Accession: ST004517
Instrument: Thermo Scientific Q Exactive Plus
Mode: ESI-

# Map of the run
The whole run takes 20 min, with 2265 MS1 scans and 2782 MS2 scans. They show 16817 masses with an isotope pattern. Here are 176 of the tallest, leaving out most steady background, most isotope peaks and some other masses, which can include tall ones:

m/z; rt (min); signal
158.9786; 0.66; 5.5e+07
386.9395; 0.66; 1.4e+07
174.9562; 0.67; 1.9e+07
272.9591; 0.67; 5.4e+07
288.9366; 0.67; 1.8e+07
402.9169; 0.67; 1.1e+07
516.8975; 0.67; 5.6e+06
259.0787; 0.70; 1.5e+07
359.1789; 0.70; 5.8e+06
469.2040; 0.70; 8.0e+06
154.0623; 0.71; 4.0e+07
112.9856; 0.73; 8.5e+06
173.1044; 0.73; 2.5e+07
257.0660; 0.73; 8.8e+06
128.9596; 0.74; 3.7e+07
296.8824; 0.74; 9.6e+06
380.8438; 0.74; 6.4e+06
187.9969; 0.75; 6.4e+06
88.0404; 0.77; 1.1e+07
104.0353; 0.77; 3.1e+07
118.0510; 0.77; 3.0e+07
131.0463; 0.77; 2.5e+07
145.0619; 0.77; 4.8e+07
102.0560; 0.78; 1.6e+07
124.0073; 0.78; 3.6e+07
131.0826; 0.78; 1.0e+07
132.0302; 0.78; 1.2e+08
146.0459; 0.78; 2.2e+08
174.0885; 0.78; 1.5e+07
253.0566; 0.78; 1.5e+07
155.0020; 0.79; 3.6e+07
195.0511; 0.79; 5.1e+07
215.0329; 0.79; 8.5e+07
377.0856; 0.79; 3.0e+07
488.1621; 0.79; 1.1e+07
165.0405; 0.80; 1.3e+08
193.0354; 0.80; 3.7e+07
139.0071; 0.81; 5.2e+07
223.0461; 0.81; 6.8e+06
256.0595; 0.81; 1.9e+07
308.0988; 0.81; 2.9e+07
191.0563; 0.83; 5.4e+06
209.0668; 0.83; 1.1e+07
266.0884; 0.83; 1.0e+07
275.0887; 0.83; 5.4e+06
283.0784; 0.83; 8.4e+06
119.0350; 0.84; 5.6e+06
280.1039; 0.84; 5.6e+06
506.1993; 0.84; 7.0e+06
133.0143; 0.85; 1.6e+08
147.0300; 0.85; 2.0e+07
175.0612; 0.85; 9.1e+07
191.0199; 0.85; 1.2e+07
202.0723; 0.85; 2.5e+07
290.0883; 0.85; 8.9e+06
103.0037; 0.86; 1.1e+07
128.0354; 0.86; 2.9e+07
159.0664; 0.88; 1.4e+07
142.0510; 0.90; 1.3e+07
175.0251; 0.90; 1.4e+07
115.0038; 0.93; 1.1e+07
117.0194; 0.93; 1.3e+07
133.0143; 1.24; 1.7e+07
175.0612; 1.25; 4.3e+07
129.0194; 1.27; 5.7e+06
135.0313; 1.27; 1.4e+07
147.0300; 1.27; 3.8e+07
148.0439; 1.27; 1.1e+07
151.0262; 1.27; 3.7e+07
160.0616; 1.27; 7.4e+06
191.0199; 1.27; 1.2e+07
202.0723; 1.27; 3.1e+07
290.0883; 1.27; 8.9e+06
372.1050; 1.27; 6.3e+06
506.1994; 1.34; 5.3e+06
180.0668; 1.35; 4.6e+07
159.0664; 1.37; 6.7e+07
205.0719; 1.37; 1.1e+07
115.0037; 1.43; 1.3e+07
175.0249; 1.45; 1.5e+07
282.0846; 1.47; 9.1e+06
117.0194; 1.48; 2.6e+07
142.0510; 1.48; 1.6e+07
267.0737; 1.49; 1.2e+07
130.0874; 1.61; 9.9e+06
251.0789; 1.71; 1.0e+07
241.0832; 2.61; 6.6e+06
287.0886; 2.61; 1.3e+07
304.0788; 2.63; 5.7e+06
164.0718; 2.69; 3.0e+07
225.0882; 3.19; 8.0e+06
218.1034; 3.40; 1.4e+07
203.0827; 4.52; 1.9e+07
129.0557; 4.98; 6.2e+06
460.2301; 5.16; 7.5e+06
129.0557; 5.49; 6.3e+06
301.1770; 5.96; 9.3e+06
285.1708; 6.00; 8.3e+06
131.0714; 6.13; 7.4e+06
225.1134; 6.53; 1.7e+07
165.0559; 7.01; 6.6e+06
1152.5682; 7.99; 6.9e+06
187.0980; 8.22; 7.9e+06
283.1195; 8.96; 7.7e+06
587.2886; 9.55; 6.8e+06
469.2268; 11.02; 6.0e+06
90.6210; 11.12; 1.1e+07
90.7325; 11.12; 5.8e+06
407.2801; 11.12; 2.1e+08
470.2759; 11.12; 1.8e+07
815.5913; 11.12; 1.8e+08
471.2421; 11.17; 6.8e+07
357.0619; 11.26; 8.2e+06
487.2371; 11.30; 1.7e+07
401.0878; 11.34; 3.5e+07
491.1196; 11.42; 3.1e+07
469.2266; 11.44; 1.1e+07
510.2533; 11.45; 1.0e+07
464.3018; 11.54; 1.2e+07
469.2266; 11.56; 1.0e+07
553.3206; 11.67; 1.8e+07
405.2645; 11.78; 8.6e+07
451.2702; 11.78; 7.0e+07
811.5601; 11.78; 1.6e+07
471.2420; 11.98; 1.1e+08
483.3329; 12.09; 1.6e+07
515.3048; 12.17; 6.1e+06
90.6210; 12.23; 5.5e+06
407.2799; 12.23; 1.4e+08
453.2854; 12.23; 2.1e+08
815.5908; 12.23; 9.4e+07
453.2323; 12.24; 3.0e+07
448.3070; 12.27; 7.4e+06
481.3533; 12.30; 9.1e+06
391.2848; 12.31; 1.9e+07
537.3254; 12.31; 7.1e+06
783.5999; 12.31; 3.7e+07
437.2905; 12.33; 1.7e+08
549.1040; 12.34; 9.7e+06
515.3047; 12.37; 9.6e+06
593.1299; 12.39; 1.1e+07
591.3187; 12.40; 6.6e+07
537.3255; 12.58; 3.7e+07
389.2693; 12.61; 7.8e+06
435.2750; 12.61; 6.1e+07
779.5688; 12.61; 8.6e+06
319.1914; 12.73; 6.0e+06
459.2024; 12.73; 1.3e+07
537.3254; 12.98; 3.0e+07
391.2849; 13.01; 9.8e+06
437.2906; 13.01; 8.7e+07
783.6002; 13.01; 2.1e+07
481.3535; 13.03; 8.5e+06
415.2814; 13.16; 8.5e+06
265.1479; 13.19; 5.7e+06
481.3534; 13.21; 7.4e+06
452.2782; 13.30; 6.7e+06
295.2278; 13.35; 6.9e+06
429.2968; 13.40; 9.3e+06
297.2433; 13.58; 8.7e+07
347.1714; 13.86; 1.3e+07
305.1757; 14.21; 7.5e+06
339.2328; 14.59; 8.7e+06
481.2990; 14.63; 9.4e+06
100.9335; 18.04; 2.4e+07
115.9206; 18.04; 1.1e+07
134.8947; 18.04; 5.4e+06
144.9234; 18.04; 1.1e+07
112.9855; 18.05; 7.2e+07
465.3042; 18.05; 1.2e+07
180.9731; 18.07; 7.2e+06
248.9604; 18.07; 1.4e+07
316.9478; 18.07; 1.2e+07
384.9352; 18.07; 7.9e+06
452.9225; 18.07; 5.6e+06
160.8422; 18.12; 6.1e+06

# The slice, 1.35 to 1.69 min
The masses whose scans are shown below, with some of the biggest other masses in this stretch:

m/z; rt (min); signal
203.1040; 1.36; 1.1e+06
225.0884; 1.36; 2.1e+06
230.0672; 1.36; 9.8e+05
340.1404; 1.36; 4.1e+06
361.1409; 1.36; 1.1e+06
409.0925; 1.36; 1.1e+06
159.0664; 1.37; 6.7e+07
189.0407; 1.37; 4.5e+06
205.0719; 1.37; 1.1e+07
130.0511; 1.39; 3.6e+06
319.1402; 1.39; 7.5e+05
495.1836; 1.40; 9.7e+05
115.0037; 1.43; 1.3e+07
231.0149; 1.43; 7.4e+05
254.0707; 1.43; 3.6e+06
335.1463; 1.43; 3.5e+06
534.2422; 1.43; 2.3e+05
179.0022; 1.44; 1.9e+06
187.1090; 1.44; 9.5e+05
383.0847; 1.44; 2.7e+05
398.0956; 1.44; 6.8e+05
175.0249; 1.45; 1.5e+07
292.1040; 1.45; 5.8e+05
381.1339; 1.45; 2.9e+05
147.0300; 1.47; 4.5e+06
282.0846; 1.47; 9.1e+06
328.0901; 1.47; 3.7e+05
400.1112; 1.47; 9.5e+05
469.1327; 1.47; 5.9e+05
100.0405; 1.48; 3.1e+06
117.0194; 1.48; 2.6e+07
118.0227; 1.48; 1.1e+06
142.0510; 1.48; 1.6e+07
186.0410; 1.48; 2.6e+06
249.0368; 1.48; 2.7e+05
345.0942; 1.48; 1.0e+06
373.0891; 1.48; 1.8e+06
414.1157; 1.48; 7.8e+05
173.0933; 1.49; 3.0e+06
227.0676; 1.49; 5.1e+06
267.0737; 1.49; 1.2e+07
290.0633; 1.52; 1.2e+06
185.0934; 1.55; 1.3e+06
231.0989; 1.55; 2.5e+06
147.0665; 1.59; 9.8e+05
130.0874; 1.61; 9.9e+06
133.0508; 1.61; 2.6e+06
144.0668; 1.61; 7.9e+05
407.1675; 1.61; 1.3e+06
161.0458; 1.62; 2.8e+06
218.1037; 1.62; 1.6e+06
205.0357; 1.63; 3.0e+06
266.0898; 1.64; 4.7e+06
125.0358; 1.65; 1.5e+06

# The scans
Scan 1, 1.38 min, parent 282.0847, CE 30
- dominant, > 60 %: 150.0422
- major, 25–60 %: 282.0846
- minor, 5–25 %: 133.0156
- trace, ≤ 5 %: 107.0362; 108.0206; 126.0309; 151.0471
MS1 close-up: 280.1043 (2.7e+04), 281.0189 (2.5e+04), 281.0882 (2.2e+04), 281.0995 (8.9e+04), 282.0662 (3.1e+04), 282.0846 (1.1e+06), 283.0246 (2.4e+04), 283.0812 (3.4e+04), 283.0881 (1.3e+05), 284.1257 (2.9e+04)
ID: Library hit: Guanosine; C10H13N5O5; [M-H]-; Nc1nc(=O)c2ncn(C3OC(CO)C(O)C3O)c2[nH]1. Isomers are not excluded.
Peaks:
- m/z 107.0362 C4H3N4-
- m/z 108.0206 C4H2N3O-
- m/z 126.0309 C4H4N3O2-
- m/z 150.0422 C5H4N5O-
- m/z 282.0846 C10H12N5O5- (precursor)

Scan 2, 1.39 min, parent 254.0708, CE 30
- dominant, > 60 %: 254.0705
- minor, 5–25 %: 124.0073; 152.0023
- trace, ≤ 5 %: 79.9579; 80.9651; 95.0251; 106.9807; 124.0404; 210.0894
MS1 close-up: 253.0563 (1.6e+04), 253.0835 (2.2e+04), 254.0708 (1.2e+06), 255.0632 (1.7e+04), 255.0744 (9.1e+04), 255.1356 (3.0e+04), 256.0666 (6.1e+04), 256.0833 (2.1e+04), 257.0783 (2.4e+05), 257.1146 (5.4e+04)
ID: [M-H]- of C8H17NO6S; best candidate, uncertain: CC(C)(CO)C(O)C(=O)NCCS(=O)(=O)O.
Peaks:
- m/z 80.9651 HO3S-
- m/z 106.9807 C2H3O3S-
- m/z 124.0073 C2H6NO3S-
- m/z 152.0023 C3H6NO4S-
- m/z 254.0705 C8H16NO6S- (precursor)
Chance of each structure for C8H17NO6S [M-H]-:
- CC(C)(CO)C(O)C(=O)NCCS(=O)(=O)O, p=0.59
- something else, p=0.41

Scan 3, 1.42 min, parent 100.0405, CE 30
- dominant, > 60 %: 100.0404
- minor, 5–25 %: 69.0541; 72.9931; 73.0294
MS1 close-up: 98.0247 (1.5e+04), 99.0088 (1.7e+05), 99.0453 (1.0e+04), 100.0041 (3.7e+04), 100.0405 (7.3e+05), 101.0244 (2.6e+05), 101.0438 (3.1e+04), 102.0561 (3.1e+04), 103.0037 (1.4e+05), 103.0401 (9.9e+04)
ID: C4H6NO2-; most likely C4H7NO2 as [M-H]-. No structure assigned.

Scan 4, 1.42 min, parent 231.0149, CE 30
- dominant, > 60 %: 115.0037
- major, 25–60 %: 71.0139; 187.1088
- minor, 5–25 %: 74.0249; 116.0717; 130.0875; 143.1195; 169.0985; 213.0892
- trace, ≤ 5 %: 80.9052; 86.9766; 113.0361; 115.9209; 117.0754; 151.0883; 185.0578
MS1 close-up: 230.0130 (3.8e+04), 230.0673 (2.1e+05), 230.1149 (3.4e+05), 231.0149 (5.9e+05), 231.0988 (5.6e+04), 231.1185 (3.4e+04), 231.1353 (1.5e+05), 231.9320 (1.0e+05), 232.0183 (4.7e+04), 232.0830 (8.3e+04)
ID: Composition C8H7O8-; not identified further.
Peaks:
- m/z 71.0139 C3H3O2-
- m/z 115.0037 C4H3O4-

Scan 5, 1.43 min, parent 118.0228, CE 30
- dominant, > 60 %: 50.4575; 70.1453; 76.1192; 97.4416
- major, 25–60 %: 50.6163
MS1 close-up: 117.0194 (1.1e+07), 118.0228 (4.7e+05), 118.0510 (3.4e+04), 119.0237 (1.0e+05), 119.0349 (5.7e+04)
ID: Tentative composition C4H5O4-. The selected precursor is its M+1 isotope peak.

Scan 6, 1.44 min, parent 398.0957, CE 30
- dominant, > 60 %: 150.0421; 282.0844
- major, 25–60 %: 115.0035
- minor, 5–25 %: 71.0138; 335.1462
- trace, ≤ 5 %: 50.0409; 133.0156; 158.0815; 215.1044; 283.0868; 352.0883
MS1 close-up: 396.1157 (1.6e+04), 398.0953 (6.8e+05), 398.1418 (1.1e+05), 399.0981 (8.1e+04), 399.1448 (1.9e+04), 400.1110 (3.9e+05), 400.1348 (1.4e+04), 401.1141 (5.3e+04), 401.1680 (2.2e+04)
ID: Formula C14H17N5O9 ([M-H]-), rings plus double bonds: 9. No structure assigned.
Peaks:
- m/z 71.0138 C3H3O2-
- m/z 115.0035 C4H3O4-
- m/z 150.0421 C5H4N5O-
- m/z 282.0844 C10H12N5O5-

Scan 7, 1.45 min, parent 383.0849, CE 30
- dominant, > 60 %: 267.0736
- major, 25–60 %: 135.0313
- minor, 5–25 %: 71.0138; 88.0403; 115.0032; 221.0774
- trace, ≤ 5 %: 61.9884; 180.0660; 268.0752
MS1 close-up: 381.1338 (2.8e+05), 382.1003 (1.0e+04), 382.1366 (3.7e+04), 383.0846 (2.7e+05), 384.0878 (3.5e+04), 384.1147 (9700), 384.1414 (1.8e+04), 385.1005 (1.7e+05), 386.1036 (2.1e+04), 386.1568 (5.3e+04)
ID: Tentative composition C14H15N4O9-.
Peaks:
- m/z 71.0138 C3H3O2-
- m/z 88.0403 C3H6NO2-
- m/z 115.0032 C4H3O4-
- m/z 135.0313 C5H3N4O-
- m/z 267.0736 C10H11N4O5-

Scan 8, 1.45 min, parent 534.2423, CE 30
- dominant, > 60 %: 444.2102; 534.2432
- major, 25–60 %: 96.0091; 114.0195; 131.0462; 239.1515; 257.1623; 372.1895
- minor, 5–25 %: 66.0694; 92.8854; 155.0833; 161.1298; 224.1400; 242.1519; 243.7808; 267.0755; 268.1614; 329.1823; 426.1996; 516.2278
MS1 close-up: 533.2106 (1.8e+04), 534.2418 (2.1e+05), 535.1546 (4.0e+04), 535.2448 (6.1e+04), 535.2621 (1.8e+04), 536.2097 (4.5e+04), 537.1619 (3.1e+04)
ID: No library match. No confident formula. Losses from the precursor: C6H10O5 to 372.1895.

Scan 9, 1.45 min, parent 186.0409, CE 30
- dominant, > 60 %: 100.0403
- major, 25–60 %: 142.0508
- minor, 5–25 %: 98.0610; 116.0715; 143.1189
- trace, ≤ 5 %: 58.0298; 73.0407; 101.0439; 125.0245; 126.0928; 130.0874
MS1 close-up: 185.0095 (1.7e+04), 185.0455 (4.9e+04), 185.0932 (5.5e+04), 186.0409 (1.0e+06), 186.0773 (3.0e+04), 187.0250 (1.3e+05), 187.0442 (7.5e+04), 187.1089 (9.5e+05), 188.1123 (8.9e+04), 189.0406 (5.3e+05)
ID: C7H8NO5-; most likely C7H9NO5 as [M-H]-. No structure assigned.
Peaks:
- m/z 98.0610 C5H8NO-
- m/z 100.0403 C4H6NO2-
- m/z 125.0245 C6H5O3-
- m/z 142.0508 C6H8NO3-
Chance of each structure for C7H9NO5 [M-H]-:
- 2-acetamidopent-2-enedioic acid, CC(=O)NC(=CCC(=O)O)C(=O)O, p=0.18
- Macpca, O=C(O)CC(=O)NC1(C(=O)O)CC1, p=0.15
- something else, p=0.67

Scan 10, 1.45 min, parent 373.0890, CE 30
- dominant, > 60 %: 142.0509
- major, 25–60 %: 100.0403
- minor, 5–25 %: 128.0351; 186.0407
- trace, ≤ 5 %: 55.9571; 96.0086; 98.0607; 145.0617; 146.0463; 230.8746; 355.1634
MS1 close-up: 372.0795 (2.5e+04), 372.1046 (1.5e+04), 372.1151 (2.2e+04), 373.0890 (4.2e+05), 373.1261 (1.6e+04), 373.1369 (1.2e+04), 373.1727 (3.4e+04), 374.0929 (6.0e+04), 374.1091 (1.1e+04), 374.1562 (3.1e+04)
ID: Appears at about the same time as scan 9, and the two masses fit one molecule, C7H9NO5, as [M-H]- there and [2M-H]- here. The ion is then C14H17N2O10-.
Peaks:
- m/z 100.0403 C4H6NO2-
- m/z 128.0351 C5H6NO3-
- m/z 142.0509 C6H8NO3-
- m/z 186.0407 C7H8NO5-

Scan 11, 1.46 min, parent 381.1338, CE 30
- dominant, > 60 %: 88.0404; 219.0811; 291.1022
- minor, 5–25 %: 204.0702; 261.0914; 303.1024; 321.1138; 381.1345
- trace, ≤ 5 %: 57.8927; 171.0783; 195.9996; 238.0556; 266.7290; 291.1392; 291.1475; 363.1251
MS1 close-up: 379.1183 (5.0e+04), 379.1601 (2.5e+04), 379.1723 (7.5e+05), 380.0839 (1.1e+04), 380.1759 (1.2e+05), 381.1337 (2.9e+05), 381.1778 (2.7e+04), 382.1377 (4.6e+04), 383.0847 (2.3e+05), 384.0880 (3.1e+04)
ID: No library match. Candidate ion formulas, none certain: C16H22N4O5P-, score 0.76. If right, neutral C16H23N4O5P, [M-H]-. Losses from the precursor: C6H10O5 to 219.0811.

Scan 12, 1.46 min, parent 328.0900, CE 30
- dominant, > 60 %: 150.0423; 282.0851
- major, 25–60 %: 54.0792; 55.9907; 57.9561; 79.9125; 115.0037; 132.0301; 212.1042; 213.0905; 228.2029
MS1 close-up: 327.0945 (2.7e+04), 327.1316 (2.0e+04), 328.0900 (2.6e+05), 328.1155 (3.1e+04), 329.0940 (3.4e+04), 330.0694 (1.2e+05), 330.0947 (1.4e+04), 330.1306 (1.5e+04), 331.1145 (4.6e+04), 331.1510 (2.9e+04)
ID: Comes out with scan 1, and the two masses fit one molecule, C10H13N5O5, as [M-H]- there and [M+HCOO]- here. The ion is then C11H14N5O7-.
Peaks:
- m/z 115.0037 C4H3O4-
- m/z 132.0301 C4H6NO4-
- m/z 150.0423 C5H4N5O-
- m/z 212.1042 C9H14N3O3-
- m/z 282.0851 C10H12N5O5-

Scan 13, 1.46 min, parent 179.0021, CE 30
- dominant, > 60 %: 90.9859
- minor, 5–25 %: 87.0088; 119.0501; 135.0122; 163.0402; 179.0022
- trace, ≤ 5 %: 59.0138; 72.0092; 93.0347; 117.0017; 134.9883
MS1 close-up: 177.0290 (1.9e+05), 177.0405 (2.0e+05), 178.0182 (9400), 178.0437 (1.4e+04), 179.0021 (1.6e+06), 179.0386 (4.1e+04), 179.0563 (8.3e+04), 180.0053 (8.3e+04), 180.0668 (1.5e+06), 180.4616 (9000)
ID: Composition C5H7O5S-; not identified further.
Peaks:
- m/z 87.0088 C3H3O3-
- m/z 90.9859 C2H3O2S-
- m/z 135.0122 C4H7O3S-
- m/z 179.0022 C5H7O5S- (precursor)

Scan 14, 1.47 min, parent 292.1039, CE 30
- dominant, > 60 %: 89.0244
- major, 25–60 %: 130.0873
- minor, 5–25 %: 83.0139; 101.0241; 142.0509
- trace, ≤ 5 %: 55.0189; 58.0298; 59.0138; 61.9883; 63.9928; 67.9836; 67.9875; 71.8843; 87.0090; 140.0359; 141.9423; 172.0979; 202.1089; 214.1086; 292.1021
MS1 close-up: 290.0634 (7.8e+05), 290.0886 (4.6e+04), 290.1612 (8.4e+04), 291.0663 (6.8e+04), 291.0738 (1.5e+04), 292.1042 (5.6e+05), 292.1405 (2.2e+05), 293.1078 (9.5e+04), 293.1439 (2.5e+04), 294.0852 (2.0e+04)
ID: C11H18NO8-; most likely C11H19NO8 as [M-H]-. No structure assigned.
Peaks:
- m/z 83.0139 C4H3O2-
- m/z 89.0244 C3H5O3-
- m/z 101.0241 C4H5O3-
- m/z 130.0873 C6H12NO2-
- m/z 142.0509 C6H8NO3-
- m/z 292.1021 C11H18NO8- (precursor)
Chance of each structure for C11H19NO8 [M-H]-:
- N-Acetylmuramic acid, CC(=O)NC(C=O)C(OC(C)C(=O)O)C(O)C(O)CO, p=0.75
- CC(=O)OC1OC(CO)C(O)C(OC(C)C(=O)O)C1N, p=0.03
- something else, p=0.22

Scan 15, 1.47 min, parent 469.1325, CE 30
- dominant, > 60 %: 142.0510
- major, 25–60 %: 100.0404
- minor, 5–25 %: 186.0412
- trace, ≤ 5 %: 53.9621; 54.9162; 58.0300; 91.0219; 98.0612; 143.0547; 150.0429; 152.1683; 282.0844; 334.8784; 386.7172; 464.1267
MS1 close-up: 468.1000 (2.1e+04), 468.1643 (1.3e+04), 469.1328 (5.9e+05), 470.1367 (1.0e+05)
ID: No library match. Candidate ion formulas, none certain: C17H29N2O9S2-, score 0.46.

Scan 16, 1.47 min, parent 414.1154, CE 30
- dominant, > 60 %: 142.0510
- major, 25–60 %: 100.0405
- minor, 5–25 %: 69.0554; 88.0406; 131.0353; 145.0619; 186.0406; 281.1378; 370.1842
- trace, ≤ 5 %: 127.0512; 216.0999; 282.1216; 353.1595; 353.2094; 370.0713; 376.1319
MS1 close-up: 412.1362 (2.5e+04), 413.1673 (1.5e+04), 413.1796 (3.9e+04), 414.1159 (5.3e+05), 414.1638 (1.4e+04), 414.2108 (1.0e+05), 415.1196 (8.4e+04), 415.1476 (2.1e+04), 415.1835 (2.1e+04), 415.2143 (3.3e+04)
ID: Formula C16H21N3O10 ([M-H]-), rings plus double bonds: 8. No structure assigned.
Peaks:
- m/z 88.0406 C3H6NO2-
- m/z 100.0405 C4H6NO2-
- m/z 131.0353 C5H7O4-
- m/z 142.0510 C6H8NO3-
- m/z 145.0619 C5H9N2O3-
- m/z 186.0406 C7H8NO5-
- m/z 281.1378 C13H19N3O4-•

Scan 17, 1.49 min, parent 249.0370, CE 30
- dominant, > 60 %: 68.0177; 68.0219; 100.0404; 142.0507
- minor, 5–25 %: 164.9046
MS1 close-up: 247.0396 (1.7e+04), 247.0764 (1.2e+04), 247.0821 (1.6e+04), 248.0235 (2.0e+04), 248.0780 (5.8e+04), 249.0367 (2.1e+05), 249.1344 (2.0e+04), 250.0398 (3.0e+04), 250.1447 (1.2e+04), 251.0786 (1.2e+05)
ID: Comes out with scan 9, and together they fit one molecule, C7H9NO5, as [M-H]- there and [M+NO3]- here. From this scan alone: Tentative composition C8H11N2O5S-. The selected precursor is its M+2 isotope peak.

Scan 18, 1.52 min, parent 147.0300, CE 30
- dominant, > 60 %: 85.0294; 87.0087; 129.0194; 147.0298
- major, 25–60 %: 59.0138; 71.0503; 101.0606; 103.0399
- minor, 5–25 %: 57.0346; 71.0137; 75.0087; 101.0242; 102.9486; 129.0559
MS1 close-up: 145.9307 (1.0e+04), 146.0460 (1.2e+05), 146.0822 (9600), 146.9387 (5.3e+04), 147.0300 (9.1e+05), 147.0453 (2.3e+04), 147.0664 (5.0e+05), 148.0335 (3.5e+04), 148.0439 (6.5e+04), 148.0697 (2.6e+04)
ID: Formula C5H8O5, ion [M-H]-. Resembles Citramalic acid (CC(O)(CC(=O)O)C(=O)O) but not peak for peak; possibly an isomer.
Peaks:
- m/z 57.0346 C3H5O-
- m/z 59.0138 C2H3O2-
- m/z 85.0294 C4H5O2-
- m/z 87.0087 C3H3O3-
- m/z 101.0242 C4H5O3-
- m/z 103.0399 C4H7O3-
- m/z 129.0194 C5H5O4-
- m/z 147.0298 C5H7O5- (precursor)

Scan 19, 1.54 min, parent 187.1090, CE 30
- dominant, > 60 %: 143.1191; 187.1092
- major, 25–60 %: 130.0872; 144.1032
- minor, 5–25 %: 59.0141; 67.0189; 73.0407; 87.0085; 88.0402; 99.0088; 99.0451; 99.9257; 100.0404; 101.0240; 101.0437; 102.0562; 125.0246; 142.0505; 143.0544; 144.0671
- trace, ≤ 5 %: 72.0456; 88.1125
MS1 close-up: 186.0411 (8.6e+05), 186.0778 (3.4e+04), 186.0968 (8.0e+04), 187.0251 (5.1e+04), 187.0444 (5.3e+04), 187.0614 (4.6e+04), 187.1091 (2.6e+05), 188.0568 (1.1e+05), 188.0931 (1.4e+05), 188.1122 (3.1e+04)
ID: Composition C8H15N2O3-; not identified further. Class: Carboxylic acids and derivatives. Possibly formed in the source.
Peaks:
- m/z 59.0141 C2H3O2-
- m/z 67.0189 C4H3O-
- m/z 72.0456 C3H6NO-
- m/z 73.0407 C2H5N2O-
- m/z 87.0085 C3H3O3-
- m/z 88.0402 C3H6NO2-
- m/z 88.1125 C5H14N-
- m/z 99.0088 C4H3O3-
- m/z 99.0451 C5H7O2-
- m/z 100.0404 C4H6NO2-
- m/z 101.0240 C4H5O3-
- m/z 102.0562 C4H8NO2-
- m/z 130.0872 C6H12NO2-
- m/z 142.0505 C6H8NO3-
- m/z 143.1191 C7H15N2O-
- m/z 144.0671 C6H10NO3-
- m/z 144.1032 C7H14NO2-
- m/z 187.1092 C8H15N2O3- (precursor)

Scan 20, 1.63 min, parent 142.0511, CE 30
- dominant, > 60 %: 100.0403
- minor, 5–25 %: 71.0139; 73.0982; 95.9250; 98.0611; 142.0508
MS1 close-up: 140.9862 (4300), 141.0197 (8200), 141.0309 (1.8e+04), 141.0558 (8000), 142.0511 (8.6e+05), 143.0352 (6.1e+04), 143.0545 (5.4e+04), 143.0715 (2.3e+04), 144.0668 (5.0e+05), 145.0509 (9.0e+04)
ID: C6H8NO3-; most likely C6H9NO3 as [M-H]-. No structure assigned.
Peaks:
- m/z 71.0139 C3H3O2-
- m/z 98.0611 C5H8NO-
- m/z 100.0403 C4H6NO2-
- m/z 142.0508 C6H8NO3- (precursor)
Chance of each structure for C6H9NO3 [M-H]-:
- 1-acetylazetidine-2-carboxylic acid, CC(=O)N1CCC1C(=O)O, p=0.40
- something else, p=0.60

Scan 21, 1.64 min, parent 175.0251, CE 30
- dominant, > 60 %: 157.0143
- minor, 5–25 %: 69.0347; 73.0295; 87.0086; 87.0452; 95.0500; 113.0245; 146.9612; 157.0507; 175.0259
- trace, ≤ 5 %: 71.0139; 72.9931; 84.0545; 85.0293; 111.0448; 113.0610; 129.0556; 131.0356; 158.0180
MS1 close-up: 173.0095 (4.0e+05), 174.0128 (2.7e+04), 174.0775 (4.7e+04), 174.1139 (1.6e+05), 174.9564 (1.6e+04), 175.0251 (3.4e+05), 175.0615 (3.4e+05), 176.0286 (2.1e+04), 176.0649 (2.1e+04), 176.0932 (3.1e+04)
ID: Tentative: Tricarballylic acid (C6H8O6, [M-H]-), O=C(O)CC(CC(=O)O)C(=O)O, or a close isomer.
Peaks:
- m/z 69.0347 C4H5O-
- m/z 71.0139 C3H3O2-
- m/z 85.0293 C4H5O2-
- m/z 87.0452 C4H7O2-
- m/z 113.0245 C5H5O3-
- m/z 131.0356 C5H7O4-
- m/z 157.0143 C6H5O5-
- m/z 175.0259 C6H7O6- (precursor)

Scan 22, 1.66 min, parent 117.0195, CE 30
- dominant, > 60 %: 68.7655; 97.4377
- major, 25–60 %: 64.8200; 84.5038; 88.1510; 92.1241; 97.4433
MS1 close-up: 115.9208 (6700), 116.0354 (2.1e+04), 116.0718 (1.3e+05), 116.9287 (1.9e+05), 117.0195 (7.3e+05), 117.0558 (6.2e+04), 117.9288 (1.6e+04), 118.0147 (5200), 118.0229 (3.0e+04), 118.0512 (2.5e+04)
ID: Composition C4H5O4-; not identified further. A better scan would help confirm this. Some main peaks are unassigned, so the spectrum may be mixed.

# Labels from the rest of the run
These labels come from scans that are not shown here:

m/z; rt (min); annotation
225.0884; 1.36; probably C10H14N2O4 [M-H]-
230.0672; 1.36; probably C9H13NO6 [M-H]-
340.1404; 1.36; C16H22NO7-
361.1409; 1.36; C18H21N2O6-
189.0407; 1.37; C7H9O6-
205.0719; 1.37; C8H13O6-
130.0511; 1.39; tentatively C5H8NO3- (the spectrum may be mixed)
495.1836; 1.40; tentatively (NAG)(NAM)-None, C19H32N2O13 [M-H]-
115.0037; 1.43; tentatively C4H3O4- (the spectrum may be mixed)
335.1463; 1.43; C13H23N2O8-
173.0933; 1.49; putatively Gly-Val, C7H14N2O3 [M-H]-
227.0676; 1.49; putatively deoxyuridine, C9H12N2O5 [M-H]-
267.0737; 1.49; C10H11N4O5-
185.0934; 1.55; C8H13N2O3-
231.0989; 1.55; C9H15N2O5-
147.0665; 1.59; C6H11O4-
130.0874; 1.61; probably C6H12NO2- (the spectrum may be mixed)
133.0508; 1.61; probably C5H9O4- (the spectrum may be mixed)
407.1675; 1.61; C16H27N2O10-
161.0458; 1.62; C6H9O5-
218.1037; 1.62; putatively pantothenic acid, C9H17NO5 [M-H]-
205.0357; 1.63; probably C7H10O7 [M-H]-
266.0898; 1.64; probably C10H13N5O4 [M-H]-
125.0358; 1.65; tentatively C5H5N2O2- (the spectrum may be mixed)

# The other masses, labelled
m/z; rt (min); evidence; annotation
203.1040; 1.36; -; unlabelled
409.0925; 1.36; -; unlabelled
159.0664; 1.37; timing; probably [M-H]- of the molecule that gives 205.0719 (C7H12O4)
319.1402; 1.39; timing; probably [2M-H]- of the molecule that gives 205.0719 (C7H12O4)
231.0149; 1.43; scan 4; C8H7O8-
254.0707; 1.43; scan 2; tentatively CC(C)(CO)C(O)C(=O)NCCS(=O)(=O)O, C8H17NO6S [M-H]-
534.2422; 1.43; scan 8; unlabelled
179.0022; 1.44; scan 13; C5H7O5S-
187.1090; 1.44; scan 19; C8H15N2O3-
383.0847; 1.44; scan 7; tentatively C14H15N4O9-
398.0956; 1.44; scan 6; probably C14H17N5O9 [M-H]-
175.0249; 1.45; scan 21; tentatively Tricarballylic acid or an isomer, C6H8O6 [M-H]-
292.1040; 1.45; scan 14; probably C11H19NO8 [M-H]-
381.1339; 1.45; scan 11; unlabelled
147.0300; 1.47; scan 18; tentatively Citramalic acid or an isomer, C5H8O5 [M-H]-
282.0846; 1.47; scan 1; putatively Guanosine, C10H13N5O5 [M-H]-
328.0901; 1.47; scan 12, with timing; probably [M+HCOO]- of the molecule that gives 282.0846 (putatively Guanosine)
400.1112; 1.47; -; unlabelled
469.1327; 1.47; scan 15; unlabelled
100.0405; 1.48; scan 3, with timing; C4H6NO2-, probably an in-source fragment of the molecule that gives 142.0510 (C6H9NO3)
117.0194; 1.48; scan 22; probably C4H5O4- (the spectrum may be mixed)
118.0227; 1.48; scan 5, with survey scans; probably an isotope peak of 117.0194
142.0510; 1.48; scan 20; probably C6H9NO3 [M-H]-
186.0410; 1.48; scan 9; probably C7H9NO5 [M-H]-
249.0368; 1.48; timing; probably [M+NO3]- of the molecule that gives 186.0410 (C7H9NO5)
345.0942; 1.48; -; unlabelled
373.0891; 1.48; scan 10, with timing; probably [2M-H]- of the molecule that gives 186.0410 (C7H9NO5)
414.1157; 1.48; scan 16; probably C16H21N3O10 [M-H]-
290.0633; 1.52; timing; probably [M+NO3]- of the molecule that gives 227.0676 (putatively deoxyuridine)
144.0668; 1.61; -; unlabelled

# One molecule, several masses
- At 1.37 min, 3 masses probably come from one molecule, C7H12O4: 205.0719 [M+HCOO]-, 159.0664 [M-H]- and 319.1402 [2M-H]-.
- At 1.47 min, 2 masses probably come from one molecule, putatively Guanosine (C10H13N5O5): 282.0846 [M-H]- and 328.0901 [M+HCOO]-.
- At 1.48 min, 2 masses probably come from one molecule, C6H9NO3: 142.0510 [M-H]- and 100.0405 fragment.
- At 1.48 min, 3 masses probably come from one molecule, C7H9NO5: 186.0410 [M-H]-, 249.0368 [M+NO3]- and 373.0891 [2M-H]-.
- At 1.49 min, 2 masses probably come from one molecule, putatively deoxyuridine (C9H12N2O5): 227.0676 [M-H]- and 290.0633 [M+NO3]-.